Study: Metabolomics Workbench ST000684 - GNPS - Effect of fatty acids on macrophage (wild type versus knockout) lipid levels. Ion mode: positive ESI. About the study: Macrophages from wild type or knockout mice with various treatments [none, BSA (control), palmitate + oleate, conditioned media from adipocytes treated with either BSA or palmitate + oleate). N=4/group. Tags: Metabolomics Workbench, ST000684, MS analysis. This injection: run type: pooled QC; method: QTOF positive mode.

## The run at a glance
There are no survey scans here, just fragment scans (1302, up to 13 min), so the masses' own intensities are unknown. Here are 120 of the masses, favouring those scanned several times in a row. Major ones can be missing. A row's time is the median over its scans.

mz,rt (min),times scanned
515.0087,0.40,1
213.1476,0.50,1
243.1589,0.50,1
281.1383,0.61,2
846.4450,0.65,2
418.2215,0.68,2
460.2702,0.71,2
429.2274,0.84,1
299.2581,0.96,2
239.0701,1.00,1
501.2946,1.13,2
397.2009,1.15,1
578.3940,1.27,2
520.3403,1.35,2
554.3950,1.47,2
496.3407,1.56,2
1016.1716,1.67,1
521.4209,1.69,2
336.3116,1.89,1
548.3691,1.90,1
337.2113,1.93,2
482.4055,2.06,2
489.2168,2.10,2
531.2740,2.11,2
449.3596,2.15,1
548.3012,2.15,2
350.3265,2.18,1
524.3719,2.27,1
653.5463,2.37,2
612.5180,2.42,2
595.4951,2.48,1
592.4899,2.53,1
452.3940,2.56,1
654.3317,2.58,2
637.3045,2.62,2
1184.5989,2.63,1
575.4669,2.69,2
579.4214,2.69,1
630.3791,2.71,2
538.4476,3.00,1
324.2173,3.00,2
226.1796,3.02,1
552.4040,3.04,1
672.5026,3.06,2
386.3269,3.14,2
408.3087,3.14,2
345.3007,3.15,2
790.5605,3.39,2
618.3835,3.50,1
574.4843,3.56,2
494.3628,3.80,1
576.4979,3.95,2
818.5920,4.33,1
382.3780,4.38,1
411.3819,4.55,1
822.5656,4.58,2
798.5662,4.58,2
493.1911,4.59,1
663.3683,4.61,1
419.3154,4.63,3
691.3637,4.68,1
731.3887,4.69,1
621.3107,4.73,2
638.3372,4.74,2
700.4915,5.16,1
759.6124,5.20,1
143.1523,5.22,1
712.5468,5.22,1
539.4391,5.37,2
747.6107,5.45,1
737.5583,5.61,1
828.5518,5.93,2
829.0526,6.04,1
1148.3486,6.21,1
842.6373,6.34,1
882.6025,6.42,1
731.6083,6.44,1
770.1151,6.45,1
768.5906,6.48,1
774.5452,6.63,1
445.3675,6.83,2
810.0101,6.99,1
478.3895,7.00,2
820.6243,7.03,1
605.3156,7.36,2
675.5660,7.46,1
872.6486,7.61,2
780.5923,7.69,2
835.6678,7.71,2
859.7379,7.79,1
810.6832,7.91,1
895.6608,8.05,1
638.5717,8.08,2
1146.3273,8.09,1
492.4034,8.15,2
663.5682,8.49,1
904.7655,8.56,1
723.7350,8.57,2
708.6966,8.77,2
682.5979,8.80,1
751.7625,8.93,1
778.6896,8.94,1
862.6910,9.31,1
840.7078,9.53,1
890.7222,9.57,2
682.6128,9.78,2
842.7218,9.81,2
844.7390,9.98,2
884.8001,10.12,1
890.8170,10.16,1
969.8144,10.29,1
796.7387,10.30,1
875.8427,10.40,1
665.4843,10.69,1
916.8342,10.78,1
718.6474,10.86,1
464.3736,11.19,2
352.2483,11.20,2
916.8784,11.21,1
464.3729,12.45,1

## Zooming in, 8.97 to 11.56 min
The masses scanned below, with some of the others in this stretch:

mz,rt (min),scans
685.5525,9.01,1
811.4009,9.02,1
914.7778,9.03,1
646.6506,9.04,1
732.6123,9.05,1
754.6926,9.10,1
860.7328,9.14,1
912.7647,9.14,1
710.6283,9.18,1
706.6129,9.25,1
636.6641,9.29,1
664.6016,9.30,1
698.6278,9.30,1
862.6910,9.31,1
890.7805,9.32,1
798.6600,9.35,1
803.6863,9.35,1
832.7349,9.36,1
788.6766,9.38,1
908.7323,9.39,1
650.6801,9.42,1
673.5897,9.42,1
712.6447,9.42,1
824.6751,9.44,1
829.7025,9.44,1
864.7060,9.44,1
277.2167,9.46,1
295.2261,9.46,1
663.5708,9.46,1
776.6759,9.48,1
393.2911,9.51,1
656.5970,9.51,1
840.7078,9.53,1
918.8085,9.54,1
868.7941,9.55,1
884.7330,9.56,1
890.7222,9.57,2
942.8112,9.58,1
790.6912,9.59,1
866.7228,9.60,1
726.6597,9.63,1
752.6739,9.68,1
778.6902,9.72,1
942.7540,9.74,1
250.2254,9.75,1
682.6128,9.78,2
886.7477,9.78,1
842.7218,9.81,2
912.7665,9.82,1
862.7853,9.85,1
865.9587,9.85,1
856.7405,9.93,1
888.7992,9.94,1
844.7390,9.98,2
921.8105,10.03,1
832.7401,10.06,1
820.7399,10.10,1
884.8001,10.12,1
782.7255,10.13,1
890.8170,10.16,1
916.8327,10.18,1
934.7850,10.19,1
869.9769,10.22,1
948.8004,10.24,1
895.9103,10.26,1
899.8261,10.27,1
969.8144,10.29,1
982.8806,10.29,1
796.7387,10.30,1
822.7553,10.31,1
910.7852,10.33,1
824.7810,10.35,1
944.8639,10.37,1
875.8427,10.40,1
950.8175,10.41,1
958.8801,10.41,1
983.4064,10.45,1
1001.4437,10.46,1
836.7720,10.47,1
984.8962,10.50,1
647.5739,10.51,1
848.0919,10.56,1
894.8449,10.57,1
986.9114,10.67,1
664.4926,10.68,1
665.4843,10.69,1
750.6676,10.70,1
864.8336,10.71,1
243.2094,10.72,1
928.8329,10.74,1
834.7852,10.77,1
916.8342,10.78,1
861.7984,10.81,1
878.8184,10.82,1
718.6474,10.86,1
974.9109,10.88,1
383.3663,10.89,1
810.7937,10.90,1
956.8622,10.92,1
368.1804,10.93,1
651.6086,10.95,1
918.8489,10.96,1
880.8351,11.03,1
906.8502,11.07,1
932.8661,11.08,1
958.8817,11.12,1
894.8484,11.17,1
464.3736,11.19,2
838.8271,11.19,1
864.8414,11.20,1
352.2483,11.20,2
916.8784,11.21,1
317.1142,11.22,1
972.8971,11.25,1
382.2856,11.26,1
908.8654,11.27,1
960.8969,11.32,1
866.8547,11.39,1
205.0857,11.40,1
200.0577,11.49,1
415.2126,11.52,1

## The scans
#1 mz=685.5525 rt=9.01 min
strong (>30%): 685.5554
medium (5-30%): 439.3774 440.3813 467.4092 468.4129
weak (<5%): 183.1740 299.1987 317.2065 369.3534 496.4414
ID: Ion formula probably C45H74NaO3+. This ion alone may not settle the call.

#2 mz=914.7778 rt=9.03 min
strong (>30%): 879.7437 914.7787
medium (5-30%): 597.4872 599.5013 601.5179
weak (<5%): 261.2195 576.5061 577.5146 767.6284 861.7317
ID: Ion formula probably C57H104NO7+.
Assigned peaks: 597.4872 C39H65O4+; 599.5013 C39H67O4+; 601.5179 C39H69O4+; 879.7437 C57H99O6+; 914.7787 C57H104NO7+ (precursor)

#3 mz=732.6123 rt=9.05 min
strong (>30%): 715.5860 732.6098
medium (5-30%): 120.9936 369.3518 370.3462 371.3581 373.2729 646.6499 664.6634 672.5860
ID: Ion formula probably C45H82NO6+.

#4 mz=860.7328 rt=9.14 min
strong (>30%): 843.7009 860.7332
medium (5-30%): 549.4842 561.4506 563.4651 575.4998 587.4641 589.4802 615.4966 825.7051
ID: Ion formula probably C53H98NO7+.
Assigned peaks: 549.4842 C35H65O4+; 561.4506 C35H61O5+; 563.4651 C35H63O5+; 575.4998 C37H67O4+; 587.4641 C37H63O5+; 589.4802 C37H65O5+; 615.4966 C39H67O5+; 843.7009 C53H95O7+; 860.7332 C53H98NO7+ (precursor)

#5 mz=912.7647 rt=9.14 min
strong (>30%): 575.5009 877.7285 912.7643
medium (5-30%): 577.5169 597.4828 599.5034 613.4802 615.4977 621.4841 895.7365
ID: Ion formula probably C57H102NO7+.
Assigned peaks: 575.5009 C37H67O4+; 577.5169 C37H69O4+; 599.5034 C39H67O4+; 613.4802 C39H65O5+; 615.4977 C39H67O5+; 877.7285 C57H97O6+; 895.7365 C57H99O7+; 912.7643 C57H102NO7+ (precursor)

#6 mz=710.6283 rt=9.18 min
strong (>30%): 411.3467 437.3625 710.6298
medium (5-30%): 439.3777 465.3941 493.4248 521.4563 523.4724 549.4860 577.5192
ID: Level 3: TG 40:1 | C43H80O6 | [M+NH4]+. Sum composition; the individual chains are not resolved.
Assigned peaks: 411.3467 C25H47O4+; 437.3625 C27H49O4+; 439.3777 C27H51O4+; 465.3941 C29H53O4+; 493.4248 C31H57O4+; 521.4563 C33H61O4+; 523.4724 C33H63O4+; 549.4860 C35H65O4+; 577.5192 C37H69O4+; 710.6298 C43H84NO6+ (precursor)

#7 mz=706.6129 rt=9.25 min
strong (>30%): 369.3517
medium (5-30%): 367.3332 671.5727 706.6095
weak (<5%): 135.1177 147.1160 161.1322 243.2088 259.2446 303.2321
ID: Lipid CE 20:4;O (C47H76O3, [M+NH4]+); chains and positions are not fixed. Confidence 0.99.
Assigned peaks: 303.2321 C20H31O2+; 367.3332 C27H43+; 369.3517 C27H45+; 671.5727 C47H75O2+; 706.6095 C47H80NO3+ (precursor)

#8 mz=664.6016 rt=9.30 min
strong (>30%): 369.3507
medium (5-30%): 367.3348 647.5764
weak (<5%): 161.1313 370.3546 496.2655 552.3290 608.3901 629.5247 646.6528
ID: [M+NH4]+ of CE 18:3, C45H74O2 (rule-based lipid annotation).
Assigned peaks: 367.3348 C27H43+; 369.3507 C27H45+; 647.5764 C45H75O2+

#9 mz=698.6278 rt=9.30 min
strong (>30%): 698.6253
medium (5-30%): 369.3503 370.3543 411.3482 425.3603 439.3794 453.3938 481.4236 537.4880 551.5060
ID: Lipid: TG 39:0 (C42H80O6, [M+NH4]+). Sum composition; the individual chains are not resolved.
Assigned peaks: 369.3503 C27H45+; 411.3482 C25H47O4+; 425.3603 C26H49O4+; 439.3794 C27H51O4+; 453.3938 C28H53O4+; 481.4236 C30H57O4+; 537.4880 C34H65O4+; 698.6253 C42H84NO6+ (precursor)

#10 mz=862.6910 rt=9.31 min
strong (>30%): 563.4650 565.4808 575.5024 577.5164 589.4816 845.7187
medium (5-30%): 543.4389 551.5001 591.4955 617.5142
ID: Ion formula probably C55H92NO6+.
Assigned peaks: 543.4389 C35H59O4+; 551.5001 C35H67O4+; 563.4650 C35H63O5+; 565.4808 C35H65O5+; 575.5024 C37H67O4+; 577.5164 C37H69O4+; 589.4816 C37H65O5+; 591.4955 C37H67O5+; 617.5142 C39H69O5+

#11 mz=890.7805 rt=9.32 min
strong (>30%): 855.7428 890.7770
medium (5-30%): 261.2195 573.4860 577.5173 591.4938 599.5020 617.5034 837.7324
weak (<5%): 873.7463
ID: Likely formula C55H100O7 ([M+NH4]+, ion C55H104NO7+). Confidence 0.99.
Assigned peaks: 261.2195 C18H29O+; 573.4860 C37H65O4+; 577.5173 C37H69O4+; 591.4938 C37H67O5+; 837.7324 C55H97O5+; 855.7428 C55H99O6+; 890.7770 C55H104NO7+ (precursor)

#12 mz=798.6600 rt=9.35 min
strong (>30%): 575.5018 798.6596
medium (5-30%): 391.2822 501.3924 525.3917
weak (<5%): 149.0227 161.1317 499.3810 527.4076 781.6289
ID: Ion formula probably C50H88NO6+.
Assigned peaks: 161.1317 C12H17+; 391.2822 C24H39O4+; 501.3924 C32H53O4+; 525.3917 C34H53O4+; 575.5018 C37H67O4+; 798.6596 C50H88NO6+ (precursor)

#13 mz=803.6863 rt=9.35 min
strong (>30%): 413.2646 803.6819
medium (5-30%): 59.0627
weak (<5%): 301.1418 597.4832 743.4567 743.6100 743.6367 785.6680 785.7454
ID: Ion formula probably C49H91N2O6+. This ion alone may not settle the call. Confidence 0.53.
Assigned peaks: 413.2646 C21H37N2O6+; 597.4832 C34H65N2O6+; 803.6819 C49H91N2O6+ (precursor)

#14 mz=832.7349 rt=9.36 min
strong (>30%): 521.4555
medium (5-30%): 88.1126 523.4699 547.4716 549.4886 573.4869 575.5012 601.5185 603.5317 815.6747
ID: triacylglycerol; TG 49:3; C52H94O6; [M+NH4]+. Sum composition; the individual chains are not resolved.
Assigned peaks: 88.1126 C5H14N+; 521.4555 C33H61O4+; 523.4699 C33H63O4+; 547.4716 C35H63O4+; 549.4886 C35H65O4+; 573.4869 C37H65O4+; 575.5012 C37H67O4+; 601.5185 C39H69O4+; 603.5317 C39H71O4+

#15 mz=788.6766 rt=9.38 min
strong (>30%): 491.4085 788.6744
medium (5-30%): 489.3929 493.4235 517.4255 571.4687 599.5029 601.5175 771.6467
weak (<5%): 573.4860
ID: triacylglycerol; TG 46:4; C49H86O6; [M+NH4]+.
Assigned peaks: 489.3929 C31H53O4+; 491.4085 C31H55O4+; 493.4235 C31H57O4+; 517.4255 C33H57O4+; 571.4687 C37H63O4+; 573.4860 C37H65O4+; 599.5029 C39H67O4+; 601.5175 C39H69O4+; 771.6467 C49H87O6+; 788.6744 C49H90NO6+ (precursor)

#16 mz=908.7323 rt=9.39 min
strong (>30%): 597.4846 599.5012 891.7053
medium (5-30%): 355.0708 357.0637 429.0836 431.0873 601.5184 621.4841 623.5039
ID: Likely formula C57H94O7 ([M+NH4]+, ion C57H98NO7+). Confidence 0.95. Class: Glycerolipids.
Assigned peaks: 597.4846 C39H65O4+; 599.5012 C39H67O4+; 601.5184 C39H69O4+; 621.4841 C41H65O4+; 623.5039 C41H67O4+; 891.7053 C57H95O7+

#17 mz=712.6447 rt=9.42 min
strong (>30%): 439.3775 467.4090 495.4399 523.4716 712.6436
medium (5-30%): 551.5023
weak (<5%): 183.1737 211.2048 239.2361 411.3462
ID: [M+NH4]+ of TG 40:0, C43H82O6 (rule-based lipid annotation). Sum composition; the individual chains are not resolved.
Assigned peaks: 411.3462 C25H47O4+; 439.3775 C27H51O4+; 467.4090 C29H55O4+; 495.4399 C31H59O4+; 523.4716 C33H63O4+; 551.5023 C35H67O4+; 712.6436 C43H86NO6+ (precursor)

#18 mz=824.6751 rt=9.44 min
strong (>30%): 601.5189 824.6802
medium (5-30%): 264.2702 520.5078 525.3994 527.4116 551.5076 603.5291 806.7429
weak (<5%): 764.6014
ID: Ion formula probably C52H90NO6+. Confidence 0.54.
Assigned peaks: 520.5078 C34H66NO2+; 525.3994 C30H55NO6+•; 551.5076 C38H65NO+•; 601.5189 C39H69O4+; 824.6802 C52H90NO6+ (precursor)

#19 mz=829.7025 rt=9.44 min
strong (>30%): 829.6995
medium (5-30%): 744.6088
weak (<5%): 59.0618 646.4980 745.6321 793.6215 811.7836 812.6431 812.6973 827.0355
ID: Ion formula C51H93N2O6+; adduct and structure open. This ion alone may not settle the call. Confidence 0.95.
Assigned peaks: 744.6088 C46H82NO6+; 745.6321 C47H85O6+; 829.6995 C51H93N2O6+ (precursor)

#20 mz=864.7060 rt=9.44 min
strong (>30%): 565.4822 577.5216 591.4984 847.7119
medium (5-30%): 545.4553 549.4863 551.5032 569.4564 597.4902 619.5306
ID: Ion formula C55H94NO6+; adduct and structure open. Confidence 0.99. Class: Glycerolipids.
Assigned peaks: 545.4553 C35H61O4+; 549.4863 C35H65O4+; 551.5032 C35H67O4+; 565.4822 C35H65O5+; 569.4564 C37H61O4+; 577.5216 C40H67NO+•; 591.4984 C37H67O5+

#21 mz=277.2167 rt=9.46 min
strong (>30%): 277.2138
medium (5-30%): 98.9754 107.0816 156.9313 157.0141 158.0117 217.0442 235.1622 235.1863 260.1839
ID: Ion formula probably C18H29O2+. This ion alone may not settle the call.

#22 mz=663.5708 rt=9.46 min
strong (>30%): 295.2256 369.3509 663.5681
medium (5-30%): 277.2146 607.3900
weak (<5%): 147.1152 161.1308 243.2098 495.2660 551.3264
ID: Likely formula C45H74O3 ([M+H]+, ion C45H75O3+). Confidence 1.00.
Assigned peaks: 277.2146 C18H29O2+; 295.2256 C18H31O3+; 369.3509 C27H45+; 663.5681 C45H75O3+ (precursor)
Chance of each structure for C45H74O3 [M+H]+: CCCCCc1oc(CCCCCCC(=O)OC2CCC3(C)C(=CCC4C3CCC3(C)C(C(C)CCCC(C)C)CCC43)C2)c(C)c1C, p=0.14; other, p=0.86

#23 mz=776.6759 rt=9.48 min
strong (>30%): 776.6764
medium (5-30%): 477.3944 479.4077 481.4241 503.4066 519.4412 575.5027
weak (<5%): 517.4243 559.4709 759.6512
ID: Lipid: TG 45:3 (C48H86O6, [M+NH4]+). Only the total of carbons and double bonds is known.
Assigned peaks: 477.3944 C30H53O4+; 479.4077 C30H55O4+; 481.4241 C30H57O4+; 503.4066 C32H55O4+; 517.4243 C33H57O4+; 519.4412 C33H59O4+; 559.4709 C36H63O4+; 575.5027 C37H67O4+; 759.6512 C48H87O6+; 776.6764 C48H90NO6+ (precursor)

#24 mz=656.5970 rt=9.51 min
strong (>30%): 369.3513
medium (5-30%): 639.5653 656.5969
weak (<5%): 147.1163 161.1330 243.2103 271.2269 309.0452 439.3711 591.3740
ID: Likely formula C43H74O3 ([M+NH4]+, ion C43H78NO3+). Confidence 0.76.
Assigned peaks: 271.2269 C16H31O3+; 369.3513 C27H45+; 656.5969 C43H78NO3+ (precursor)

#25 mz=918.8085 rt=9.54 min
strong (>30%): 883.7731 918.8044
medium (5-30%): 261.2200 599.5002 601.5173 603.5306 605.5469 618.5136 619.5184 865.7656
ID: Ion formula probably C57H108NO7+.
Assigned peaks: 261.2200 C18H29O+; 601.5173 C39H69O4+; 603.5306 C39H71O4+; 605.5469 C39H73O4+; 619.5184 C38H69NO5+•; 865.7656 C57H101O5+; 883.7731 C57H103O6+; 918.8044 C57H108NO7+ (precursor)

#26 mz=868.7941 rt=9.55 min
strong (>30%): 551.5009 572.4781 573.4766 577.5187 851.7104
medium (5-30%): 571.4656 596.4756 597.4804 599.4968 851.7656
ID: Ion formula probably C53H106NO7+.

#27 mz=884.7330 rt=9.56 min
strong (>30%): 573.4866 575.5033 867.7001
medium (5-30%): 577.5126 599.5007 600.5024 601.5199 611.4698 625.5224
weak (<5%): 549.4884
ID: Ion formula probably C55H98NO7+.
Assigned peaks: 549.4884 C35H65O4+; 573.4866 C37H65O4+; 575.5033 C37H67O4+; 599.5007 C39H67O4+; 601.5199 C39H69O4+

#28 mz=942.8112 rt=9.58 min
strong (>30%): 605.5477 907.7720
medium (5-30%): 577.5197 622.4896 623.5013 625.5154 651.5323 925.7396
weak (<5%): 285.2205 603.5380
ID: Ion formula probably C59H108NO7+. Confidence 0.54.
Assigned peaks: 285.2205 C20H29O+; 577.5197 C37H69O4+; 605.5477 C39H73O4+; 625.5154 C41H69O4+; 907.7720 C59H103O6+

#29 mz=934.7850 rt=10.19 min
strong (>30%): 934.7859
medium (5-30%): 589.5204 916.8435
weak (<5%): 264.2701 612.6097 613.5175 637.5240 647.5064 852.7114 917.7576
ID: Ion formula C60H104NO6+; adduct and structure open. Confidence 0.99.
Assigned peaks: 612.6097 C42H78NO+; 613.5175 C40H69O4+; 637.5240 C38H71NO6+•; 917.7576 C60H101O6+; 934.7859 C60H104NO6+ (precursor)

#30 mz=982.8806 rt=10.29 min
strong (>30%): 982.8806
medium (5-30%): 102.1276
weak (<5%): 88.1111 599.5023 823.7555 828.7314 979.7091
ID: Ion formula probably C63H116NO6+. Confidence 0.87. Class: Glycerolipids. This scan alone may not settle the call.
Assigned peaks: 599.5023 C39H67O4+; 982.8806 C63H116NO6+ (precursor)

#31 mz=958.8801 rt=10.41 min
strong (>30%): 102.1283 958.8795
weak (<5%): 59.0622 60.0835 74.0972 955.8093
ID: Ion formula probably C61H116NO6+. This scan alone may not settle the call. Confidence 0.79.

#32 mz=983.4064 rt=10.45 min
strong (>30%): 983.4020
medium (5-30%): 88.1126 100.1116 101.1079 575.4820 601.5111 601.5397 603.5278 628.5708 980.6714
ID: Small ions: 101.1079 C5H13N2+, 100.1116 C6H14N+, 88.1126 C5H14N+.

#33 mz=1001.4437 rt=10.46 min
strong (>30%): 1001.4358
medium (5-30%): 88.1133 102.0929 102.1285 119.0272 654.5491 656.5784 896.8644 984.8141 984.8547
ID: No annotation.

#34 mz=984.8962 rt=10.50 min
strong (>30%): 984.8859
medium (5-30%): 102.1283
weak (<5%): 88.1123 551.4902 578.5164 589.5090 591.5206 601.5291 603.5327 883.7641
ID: Ion formula probably C63H118NO6+. Confidence 0.87.
Assigned peaks: 578.5164 C36H68NO4+; 603.5327 C39H71O4+; 984.8859 C63H118NO6+ (precursor)

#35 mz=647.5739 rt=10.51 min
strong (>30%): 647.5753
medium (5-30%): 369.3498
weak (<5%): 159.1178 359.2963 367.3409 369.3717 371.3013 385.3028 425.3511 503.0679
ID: Tentatively the lipid CE 18:3 (C45H74O2, [M+H]+). Confidence 0.57.
Assigned peaks: 369.3498 C27H45+; 369.3717 C24H49O2+; 647.5753 C45H75O2+ (precursor)

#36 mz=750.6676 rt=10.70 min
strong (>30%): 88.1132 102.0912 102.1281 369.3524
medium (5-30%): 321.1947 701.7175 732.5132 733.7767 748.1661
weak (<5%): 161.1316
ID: Small ions: 102.1281 C6H16N+, 102.0912 C5H12NO+.

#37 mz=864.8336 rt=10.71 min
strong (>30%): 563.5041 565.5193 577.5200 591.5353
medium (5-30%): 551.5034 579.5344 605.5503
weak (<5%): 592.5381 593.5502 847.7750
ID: Ion formula probably C55H110NO5+.

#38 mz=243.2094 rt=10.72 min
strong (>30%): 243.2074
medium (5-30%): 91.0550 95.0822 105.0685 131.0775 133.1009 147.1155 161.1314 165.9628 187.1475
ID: Small ions: 161.1314 C12H17+, 133.1009 C10H13+.

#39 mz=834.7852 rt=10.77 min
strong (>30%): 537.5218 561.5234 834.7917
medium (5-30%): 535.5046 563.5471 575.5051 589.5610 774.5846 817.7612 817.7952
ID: Ion formula probably C53H102NO5+. The selected precursor is its M+2 isotope peak. Confidence 0.52.

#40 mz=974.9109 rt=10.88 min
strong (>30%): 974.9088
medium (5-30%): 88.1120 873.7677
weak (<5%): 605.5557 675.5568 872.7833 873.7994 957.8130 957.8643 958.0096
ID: Ion formula probably C62H120NO6+. This scan alone may not settle the call. Confidence 0.89.

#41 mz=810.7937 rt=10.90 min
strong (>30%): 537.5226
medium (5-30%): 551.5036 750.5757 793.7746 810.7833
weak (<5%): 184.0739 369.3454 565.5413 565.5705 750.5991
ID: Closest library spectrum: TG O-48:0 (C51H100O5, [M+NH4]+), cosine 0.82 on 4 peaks; too weak to name it.

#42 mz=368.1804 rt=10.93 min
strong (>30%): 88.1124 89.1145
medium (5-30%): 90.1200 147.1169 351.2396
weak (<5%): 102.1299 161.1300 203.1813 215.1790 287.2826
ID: Small ions: 147.1169 C11H15+, 88.1124 C5H14N+.

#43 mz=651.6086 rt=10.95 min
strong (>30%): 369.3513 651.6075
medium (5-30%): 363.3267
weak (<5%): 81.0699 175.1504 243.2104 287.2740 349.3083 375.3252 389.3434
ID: Tentatively the lipid CE 18:1 (C45H78O2, [M+H]+). Confidence 0.60.
Assigned peaks: 81.0699 C6H9+; 243.2104 C18H27+; 287.2740 C21H35+; 349.3083 C23H41O2+; 363.3267 C24H43O2+; 369.3513 C27H45+; 375.3252 C25H43O2+; 651.6075 C45H79O2+ (precursor)

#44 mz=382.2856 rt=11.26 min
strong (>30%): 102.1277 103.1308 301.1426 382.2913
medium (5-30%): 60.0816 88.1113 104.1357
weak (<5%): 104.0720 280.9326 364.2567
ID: Small ions: 102.1277 C6H16N+, 88.1113 C5H14N+, 60.0816 C3H10N+.

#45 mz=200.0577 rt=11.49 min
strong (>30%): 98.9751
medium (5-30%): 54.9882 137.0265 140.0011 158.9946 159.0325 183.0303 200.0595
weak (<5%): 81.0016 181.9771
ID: Reads as calcium adduct ion (CaC7H14NO3+). Confidence 0.58.

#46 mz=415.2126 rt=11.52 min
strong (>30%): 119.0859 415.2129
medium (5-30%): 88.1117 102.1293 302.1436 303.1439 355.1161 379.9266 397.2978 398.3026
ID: Small ions: 119.0859 C9H11+, 88.1117 C5H14N+.

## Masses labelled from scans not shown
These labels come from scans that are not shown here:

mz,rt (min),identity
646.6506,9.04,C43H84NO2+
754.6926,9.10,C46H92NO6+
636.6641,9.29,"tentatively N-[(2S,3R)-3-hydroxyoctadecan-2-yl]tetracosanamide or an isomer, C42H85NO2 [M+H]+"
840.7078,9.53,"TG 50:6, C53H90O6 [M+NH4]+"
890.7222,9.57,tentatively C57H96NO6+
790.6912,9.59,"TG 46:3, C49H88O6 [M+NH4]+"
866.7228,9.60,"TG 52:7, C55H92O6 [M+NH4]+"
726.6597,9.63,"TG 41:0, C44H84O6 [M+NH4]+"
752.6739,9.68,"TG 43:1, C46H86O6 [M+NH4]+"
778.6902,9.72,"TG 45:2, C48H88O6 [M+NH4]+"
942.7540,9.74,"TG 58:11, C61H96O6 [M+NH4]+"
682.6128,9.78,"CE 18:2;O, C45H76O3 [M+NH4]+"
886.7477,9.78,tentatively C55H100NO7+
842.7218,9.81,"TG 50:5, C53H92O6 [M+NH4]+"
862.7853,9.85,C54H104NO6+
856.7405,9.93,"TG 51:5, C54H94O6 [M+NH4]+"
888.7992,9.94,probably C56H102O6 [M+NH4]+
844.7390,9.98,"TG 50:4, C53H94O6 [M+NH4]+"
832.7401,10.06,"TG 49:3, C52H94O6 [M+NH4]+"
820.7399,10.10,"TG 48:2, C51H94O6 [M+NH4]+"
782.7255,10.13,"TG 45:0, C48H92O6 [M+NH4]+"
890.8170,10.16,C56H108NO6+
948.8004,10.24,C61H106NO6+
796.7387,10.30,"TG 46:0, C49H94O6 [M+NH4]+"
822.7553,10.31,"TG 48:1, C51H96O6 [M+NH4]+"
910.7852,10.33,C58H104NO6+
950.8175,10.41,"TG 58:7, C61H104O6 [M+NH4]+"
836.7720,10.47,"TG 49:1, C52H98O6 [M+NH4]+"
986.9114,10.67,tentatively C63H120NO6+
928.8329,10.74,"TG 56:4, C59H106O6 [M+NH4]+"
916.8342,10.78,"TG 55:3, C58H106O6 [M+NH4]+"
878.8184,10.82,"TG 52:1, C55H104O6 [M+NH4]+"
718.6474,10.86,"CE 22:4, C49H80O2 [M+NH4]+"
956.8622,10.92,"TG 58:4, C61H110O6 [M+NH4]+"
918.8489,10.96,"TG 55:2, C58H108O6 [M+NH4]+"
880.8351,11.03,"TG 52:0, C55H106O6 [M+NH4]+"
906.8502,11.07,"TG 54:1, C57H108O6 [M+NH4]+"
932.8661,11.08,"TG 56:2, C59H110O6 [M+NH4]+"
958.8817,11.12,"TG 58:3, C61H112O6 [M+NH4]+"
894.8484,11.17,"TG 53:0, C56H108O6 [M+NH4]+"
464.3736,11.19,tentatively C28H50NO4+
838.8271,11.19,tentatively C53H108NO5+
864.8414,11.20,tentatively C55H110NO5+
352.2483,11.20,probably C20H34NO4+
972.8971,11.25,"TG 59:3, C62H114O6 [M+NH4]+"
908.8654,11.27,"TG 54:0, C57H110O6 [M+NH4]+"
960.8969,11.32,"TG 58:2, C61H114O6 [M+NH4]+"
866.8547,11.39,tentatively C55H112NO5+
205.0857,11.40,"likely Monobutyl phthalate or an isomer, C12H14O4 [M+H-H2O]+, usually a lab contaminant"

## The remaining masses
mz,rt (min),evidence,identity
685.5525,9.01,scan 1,tentatively C45H74NaO3+
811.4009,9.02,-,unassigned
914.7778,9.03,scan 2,tentatively C57H104NO7+
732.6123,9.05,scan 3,tentatively C45H82NO6+
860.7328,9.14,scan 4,tentatively C53H98NO7+
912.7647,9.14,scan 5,tentatively C57H102NO7+
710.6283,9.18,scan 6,"TG 40:1, C43H80O6 [M+NH4]+"
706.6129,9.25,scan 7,"CE 20:4;O, C47H76O3 [M+NH4]+"
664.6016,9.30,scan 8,"CE 18:3, C45H74O2 [M+NH4]+"
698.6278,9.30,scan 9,"TG 39:0, C42H80O6 [M+NH4]+"
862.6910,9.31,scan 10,tentatively C55H92NO6+
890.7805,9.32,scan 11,probably C55H100O7 [M+NH4]+
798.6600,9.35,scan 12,tentatively C50H88NO6+
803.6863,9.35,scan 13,tentatively C49H91N2O6+
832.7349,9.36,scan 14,"TG 49:3, C52H94O6 [M+NH4]+"
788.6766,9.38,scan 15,"TG 46:4, C49H86O6 [M+NH4]+"
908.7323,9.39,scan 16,probably C57H94O7 [M+NH4]+
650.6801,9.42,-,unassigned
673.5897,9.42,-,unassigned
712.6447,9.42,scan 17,"TG 40:0, C43H82O6 [M+NH4]+"
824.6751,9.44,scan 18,tentatively C52H90NO6+
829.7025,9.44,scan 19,probably C51H93N2O6+
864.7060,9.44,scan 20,C55H94NO6+
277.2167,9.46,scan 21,tentatively C18H29O2+
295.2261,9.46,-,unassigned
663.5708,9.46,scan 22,probably C45H74O3 [M+H]+
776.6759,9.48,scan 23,"TG 45:3, C48H86O6 [M+NH4]+"
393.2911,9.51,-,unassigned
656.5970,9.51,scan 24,probably C43H74O3 [M+NH4]+
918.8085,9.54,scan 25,tentatively C57H108NO7+
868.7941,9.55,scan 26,tentatively C53H106NO7+
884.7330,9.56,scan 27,tentatively C55H98NO7+
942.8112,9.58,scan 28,tentatively C59H108NO7+
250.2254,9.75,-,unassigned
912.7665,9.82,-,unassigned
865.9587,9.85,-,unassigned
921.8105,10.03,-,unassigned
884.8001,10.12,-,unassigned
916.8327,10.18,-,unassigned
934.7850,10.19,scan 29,C60H104NO6+
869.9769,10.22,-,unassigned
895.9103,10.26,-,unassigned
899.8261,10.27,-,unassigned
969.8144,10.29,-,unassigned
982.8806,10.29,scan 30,tentatively C63H116NO6+
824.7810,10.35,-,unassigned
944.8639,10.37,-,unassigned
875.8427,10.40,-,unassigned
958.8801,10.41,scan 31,tentatively C61H116NO6+
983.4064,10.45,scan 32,unassigned
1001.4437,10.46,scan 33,unassigned
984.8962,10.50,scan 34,tentatively C63H118NO6+
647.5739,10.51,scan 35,"tentatively CE 18:3, C45H74O2 [M+H]+"
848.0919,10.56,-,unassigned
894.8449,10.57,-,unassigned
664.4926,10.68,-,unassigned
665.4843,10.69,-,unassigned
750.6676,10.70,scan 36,unassigned
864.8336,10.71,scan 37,tentatively C55H110NO5+
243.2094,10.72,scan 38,unassigned
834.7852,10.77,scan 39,perhaps an isotope peak of C53H102NO5+
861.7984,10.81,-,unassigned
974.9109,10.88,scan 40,tentatively C62H120NO6+
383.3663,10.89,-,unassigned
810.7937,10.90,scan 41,unassigned
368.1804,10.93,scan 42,unassigned
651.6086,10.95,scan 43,"tentatively CE 18:1, C45H78O2 [M+H]+"
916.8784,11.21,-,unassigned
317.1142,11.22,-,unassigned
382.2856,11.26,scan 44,unassigned
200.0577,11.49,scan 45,probably a calcium adduct ion
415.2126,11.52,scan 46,unassigned